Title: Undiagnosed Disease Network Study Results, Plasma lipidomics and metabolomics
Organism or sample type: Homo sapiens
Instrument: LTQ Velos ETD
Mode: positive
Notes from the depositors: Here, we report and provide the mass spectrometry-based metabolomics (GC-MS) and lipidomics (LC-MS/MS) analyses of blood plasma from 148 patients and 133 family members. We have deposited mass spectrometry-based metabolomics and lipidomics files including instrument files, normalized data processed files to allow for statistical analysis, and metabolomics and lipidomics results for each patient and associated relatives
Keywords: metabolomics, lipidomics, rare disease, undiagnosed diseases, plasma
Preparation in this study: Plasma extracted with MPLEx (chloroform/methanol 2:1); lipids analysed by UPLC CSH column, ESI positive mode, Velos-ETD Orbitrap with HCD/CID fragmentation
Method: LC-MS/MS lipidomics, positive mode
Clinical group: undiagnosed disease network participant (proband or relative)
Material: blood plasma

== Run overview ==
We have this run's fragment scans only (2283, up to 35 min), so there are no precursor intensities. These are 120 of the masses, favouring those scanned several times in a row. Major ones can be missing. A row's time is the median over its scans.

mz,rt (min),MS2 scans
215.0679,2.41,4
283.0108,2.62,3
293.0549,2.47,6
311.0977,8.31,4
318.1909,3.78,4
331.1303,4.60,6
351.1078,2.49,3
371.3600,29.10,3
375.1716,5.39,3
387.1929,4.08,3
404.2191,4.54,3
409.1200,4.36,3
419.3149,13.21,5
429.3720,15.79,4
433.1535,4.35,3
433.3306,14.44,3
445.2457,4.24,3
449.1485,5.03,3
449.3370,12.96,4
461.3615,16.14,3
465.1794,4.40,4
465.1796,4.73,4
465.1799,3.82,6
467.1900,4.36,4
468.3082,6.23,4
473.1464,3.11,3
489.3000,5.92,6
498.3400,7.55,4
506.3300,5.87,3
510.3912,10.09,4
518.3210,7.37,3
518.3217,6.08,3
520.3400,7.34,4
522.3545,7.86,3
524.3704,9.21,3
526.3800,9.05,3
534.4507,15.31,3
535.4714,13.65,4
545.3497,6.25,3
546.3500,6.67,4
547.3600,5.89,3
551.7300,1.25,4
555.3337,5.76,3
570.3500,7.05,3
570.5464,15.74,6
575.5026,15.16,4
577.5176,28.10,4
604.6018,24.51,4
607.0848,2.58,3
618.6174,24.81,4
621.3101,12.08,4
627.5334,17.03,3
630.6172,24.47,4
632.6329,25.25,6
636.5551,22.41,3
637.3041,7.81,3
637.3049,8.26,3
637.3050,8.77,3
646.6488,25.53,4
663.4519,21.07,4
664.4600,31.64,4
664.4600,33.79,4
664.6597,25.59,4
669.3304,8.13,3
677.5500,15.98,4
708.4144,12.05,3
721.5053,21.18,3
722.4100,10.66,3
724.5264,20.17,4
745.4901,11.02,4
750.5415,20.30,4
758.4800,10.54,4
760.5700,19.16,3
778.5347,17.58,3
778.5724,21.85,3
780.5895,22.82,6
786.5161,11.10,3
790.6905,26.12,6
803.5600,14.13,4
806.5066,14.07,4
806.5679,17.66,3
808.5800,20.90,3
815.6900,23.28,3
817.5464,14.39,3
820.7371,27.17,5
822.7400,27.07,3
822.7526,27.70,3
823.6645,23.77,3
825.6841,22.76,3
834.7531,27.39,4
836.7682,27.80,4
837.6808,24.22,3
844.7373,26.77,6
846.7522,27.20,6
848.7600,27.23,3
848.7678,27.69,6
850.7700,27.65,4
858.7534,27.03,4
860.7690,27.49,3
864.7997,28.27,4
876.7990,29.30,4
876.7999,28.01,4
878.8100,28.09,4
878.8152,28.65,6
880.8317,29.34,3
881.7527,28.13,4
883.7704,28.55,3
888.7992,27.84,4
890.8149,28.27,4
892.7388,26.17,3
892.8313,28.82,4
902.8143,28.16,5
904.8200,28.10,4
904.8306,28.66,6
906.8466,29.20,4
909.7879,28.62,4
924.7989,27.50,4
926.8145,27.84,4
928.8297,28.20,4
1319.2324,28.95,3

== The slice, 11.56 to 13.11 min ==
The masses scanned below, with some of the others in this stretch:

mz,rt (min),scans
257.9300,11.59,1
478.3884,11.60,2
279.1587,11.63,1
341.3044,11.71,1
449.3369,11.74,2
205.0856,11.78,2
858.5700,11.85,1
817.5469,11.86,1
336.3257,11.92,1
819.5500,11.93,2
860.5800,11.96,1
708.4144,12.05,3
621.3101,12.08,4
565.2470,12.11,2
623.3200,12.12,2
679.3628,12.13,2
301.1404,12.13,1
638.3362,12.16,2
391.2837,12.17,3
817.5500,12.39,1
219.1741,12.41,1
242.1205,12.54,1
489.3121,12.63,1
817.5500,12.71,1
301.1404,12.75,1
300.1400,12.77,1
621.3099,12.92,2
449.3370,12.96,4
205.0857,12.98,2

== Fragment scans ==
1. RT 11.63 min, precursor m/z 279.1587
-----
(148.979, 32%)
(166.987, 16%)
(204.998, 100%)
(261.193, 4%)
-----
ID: The ion is C16H23O4+. A better scan would help confirm this. Much of the strong signal is not assigned to this ion.

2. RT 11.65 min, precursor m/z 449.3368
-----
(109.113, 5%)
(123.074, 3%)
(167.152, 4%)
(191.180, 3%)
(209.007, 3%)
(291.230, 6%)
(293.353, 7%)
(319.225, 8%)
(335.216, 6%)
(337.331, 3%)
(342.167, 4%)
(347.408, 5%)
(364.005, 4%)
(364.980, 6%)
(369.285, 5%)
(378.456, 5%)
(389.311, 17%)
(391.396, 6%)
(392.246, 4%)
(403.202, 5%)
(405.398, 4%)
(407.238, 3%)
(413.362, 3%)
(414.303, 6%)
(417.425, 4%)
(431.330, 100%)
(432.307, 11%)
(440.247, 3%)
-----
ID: Ion formula probably C26H45N2O4+.

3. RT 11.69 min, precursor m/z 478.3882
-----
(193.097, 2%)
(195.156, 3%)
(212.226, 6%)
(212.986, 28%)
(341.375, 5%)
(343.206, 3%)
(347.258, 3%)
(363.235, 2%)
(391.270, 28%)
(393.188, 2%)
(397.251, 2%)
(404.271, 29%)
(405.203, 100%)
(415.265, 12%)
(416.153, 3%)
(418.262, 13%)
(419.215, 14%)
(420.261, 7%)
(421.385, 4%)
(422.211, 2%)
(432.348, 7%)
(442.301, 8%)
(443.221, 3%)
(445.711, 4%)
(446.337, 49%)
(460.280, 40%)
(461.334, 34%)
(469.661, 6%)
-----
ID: Ion formula probably C29H52NO4+. Much of the strong signal is not assigned to this ion.

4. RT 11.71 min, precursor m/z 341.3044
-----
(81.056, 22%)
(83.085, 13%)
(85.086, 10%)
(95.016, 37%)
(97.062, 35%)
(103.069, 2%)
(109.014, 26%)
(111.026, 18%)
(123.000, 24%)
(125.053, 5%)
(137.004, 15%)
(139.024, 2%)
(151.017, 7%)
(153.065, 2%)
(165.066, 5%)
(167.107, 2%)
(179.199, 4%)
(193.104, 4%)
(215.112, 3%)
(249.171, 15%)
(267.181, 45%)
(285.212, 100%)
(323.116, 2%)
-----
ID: Ion formula probably C21H41O3+. A better scan would help confirm this. Much of the strong signal is not assigned to this ion.

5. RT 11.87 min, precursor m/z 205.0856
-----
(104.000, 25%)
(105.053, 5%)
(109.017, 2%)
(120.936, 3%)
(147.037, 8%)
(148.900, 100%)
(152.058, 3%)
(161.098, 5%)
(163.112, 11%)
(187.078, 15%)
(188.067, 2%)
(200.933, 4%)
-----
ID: Ion formula probably C12H13O3+. A better scan would help confirm this. Much of the strong signal is not assigned to this ion.

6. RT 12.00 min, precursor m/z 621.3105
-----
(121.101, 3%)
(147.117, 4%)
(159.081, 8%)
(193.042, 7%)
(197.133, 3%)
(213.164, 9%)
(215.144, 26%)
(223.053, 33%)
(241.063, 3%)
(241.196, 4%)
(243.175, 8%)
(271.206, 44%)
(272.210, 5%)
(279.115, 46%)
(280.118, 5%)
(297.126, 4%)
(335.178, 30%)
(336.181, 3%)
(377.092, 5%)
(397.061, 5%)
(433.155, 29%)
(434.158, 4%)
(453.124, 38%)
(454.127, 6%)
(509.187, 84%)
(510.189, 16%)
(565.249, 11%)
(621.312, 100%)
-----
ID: C33H51O7P2+; most likely C33H50O7P2 as [M+H]+. No structure assigned. Estimated probability 0.96. Likely class: Benzene and substituted derivatives.
Peak formulas, by exact mass:
- 147.117: C11H15+
- 159.081: C11H11O+
- 213.164: C16H21+
- 215.144: C15H19O+
- 223.053: C11H12O3P+
- 241.063: C11H14O4P+
- 241.196: C18H25+
- 243.175: C17H23O+
- 271.206: C19H27O+
- 279.115: C15H20O3P+
- 297.126: C15H22O4P+
- 377.092: C15H23O7P2+
- 397.061: C17H19O7P2+
- 433.155: C19H31O7P2+ (loss of C14H20)
- 453.124: C21H27O7P2+ (loss of C12H24)
- 509.187: C25H35O7P2+ (loss of C8H16)
- 565.249: C29H43O7P2+ (loss of C4H8)
- 621.312: C33H51O7P2+ precursor

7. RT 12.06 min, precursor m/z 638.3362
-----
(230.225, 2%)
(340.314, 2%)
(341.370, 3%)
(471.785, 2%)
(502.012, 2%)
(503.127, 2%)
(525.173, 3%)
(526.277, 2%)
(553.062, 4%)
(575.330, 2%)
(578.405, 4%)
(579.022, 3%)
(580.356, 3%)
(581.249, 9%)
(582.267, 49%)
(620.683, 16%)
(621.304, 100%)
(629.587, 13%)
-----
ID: Ion formula probably C33H54NO7P2+. This ion alone may not settle the call.

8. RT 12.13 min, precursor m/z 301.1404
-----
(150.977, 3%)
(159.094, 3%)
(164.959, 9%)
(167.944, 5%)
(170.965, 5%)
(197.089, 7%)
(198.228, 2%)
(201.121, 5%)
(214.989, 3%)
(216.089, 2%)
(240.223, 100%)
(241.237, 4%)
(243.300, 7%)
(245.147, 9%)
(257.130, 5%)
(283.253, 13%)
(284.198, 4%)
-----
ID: The ion is C16H22NaO4+. A better scan would help confirm this.

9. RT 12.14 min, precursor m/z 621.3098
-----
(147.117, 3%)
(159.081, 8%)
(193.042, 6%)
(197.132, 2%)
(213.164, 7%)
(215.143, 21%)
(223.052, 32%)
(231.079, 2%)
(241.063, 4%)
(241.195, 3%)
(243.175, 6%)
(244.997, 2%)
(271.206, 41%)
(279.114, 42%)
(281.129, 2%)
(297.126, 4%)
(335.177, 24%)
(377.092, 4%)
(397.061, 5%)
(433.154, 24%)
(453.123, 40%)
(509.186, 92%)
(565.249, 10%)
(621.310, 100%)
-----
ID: C33H51O7P2+; most likely C33H50O7P2 as [M+H]+. No structure assigned. Estimated probability 0.96. Likely class: Benzene and substituted derivatives.
Peak formulas, by exact mass:
- 159.081: C11H11O+
- 213.164: C16H21+
- 215.143: C15H19O+
- 223.052: C11H12O3P+
- 241.063: C11H14O4P+
- 243.175: C17H23O+
- 271.206: C19H27O+
- 279.114: C15H20O3P+
- 297.126: C15H22O4P+
- 335.177: C19H28O3P+
- 377.092: C15H23O7P2+
- 397.061: C17H19O7P2+
- 433.154: C19H31O7P2+ (loss of C14H20)
- 453.123: C21H27O7P2+ (loss of C12H24)
- 509.186: C25H35O7P2+ (loss of C8H16)
- 565.249: C29H43O7P2+ (loss of C4H8)
- 621.310: C33H51O7P2+ precursor

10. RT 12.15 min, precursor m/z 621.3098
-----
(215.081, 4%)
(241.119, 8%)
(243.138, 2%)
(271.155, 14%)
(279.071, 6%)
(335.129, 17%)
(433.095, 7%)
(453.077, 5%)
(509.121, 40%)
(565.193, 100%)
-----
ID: The ion is C33H51O7P2+. A better scan would help confirm this. Much of the strong signal is not assigned to this ion.

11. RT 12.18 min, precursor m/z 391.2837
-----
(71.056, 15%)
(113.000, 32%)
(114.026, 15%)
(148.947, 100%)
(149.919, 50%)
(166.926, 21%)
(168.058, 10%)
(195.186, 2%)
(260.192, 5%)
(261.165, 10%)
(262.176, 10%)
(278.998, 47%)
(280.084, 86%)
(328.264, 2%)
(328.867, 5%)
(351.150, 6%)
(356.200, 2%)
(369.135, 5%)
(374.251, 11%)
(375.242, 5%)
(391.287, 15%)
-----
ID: Ion formula probably C24H39O4+. A better scan would help confirm this. Much of the strong signal is not assigned to this ion.

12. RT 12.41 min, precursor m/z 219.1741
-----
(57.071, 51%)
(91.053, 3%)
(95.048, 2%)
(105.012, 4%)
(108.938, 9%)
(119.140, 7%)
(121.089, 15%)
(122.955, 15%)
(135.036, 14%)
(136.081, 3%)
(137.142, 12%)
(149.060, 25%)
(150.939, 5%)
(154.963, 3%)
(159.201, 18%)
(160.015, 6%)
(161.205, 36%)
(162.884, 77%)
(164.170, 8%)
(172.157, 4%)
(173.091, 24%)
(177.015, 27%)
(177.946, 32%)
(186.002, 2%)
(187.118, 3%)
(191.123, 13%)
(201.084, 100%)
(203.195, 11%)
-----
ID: Ion formula probably C15H23O+. This spectrum alone may not be enough to confirm it. Much of the strong signal is not assigned to this ion.

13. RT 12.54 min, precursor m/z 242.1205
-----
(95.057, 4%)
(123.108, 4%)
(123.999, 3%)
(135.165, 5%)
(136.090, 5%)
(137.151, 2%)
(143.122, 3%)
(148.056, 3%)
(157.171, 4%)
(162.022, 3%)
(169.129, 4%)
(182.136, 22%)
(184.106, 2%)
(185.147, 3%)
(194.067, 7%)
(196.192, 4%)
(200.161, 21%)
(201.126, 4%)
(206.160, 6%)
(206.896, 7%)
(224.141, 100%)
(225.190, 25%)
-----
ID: Ion formula probably C12H20NO2S+. A better scan would help confirm this. Much of the strong signal is not assigned to this ion.

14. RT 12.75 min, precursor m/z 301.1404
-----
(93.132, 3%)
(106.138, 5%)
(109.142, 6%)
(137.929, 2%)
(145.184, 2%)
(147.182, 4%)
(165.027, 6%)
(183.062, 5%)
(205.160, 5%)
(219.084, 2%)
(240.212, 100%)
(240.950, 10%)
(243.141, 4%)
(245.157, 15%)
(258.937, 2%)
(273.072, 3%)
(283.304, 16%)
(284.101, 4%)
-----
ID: Ion formula probably C16H22NaO4+. A better scan would help confirm this.

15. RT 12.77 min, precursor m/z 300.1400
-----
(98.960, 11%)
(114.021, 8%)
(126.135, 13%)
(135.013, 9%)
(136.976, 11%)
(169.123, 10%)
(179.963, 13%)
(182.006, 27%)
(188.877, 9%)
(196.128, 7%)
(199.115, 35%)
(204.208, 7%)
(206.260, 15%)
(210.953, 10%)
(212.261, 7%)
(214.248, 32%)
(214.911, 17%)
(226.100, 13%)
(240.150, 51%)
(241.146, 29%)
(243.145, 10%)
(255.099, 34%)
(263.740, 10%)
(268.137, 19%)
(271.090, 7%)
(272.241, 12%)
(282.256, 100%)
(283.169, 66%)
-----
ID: Low-mass fragments fit 169.123 C10H17O2+. No formula scored well. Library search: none.

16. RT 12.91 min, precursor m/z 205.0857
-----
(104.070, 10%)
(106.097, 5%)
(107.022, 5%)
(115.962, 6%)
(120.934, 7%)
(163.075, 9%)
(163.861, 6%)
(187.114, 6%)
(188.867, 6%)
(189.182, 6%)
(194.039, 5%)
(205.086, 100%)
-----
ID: Ion formula probably C12H13O3+. A better scan would help confirm this.

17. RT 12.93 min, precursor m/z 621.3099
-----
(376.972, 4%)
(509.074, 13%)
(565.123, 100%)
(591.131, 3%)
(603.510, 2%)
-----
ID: The ion is C33H51O7P2+. A better scan would help confirm this. Much of the strong signal is not assigned to this ion.

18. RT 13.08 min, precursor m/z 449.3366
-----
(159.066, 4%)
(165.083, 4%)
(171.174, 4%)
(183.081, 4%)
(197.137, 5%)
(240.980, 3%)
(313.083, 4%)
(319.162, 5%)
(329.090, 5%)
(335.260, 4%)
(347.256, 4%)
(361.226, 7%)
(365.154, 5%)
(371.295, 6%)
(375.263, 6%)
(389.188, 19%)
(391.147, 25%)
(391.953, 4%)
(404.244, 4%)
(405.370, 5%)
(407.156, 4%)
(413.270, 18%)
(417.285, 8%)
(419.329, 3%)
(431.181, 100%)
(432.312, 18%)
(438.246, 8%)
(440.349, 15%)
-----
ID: Ion formula probably C26H45N2O4+. A better scan would help confirm this. Much of the strong signal is not assigned to this ion.

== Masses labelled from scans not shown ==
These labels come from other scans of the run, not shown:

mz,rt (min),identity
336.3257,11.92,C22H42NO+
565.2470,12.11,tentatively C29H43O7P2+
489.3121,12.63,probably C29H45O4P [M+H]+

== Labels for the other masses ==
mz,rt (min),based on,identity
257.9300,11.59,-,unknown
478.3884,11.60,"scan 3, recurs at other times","tentatively C29H52NO4+ (the spectrum may be mixed) (perhaps background, or a peak's tail)"
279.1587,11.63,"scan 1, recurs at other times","probably C16H23O4+ (the spectrum may be mixed) (perhaps background, or a peak's tail)"
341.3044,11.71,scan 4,tentatively C21H41O3+ (the spectrum may be mixed)
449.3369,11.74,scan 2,tentatively C26H45N2O4+
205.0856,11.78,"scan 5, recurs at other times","tentatively C12H13O3+ (the spectrum may be mixed) (perhaps background, or a peak's tail)"
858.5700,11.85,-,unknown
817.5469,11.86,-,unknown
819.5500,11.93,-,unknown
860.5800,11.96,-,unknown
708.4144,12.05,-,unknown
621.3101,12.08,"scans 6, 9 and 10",probably C33H50O7P2 [M+H]+
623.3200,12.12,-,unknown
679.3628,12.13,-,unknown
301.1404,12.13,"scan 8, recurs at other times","probably C16H22NaO4+ (perhaps background, or a peak's tail)"
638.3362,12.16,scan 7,tentatively C33H54NO7P2+
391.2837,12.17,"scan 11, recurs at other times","tentatively C24H39O4+ (the spectrum may be mixed) (perhaps background, or a peak's tail)"
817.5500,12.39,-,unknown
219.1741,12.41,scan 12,tentatively C15H23O+ (the spectrum may be mixed)
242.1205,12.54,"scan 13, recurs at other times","tentatively C12H20NO2S+ (the spectrum may be mixed) (perhaps background, or a peak's tail)"
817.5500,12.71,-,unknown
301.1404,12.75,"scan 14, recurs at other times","tentatively C16H22NaO4+ (perhaps background, or a peak's tail)"
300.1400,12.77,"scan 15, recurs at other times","unknown (perhaps background, or a peak's tail)"
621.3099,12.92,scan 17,probably C33H51O7P2+ (the spectrum may be mixed)
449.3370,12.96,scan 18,tentatively C26H45N2O4+ (the spectrum may be mixed)
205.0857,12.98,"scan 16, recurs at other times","tentatively C12H13O3+ (perhaps background, or a peak's tail)"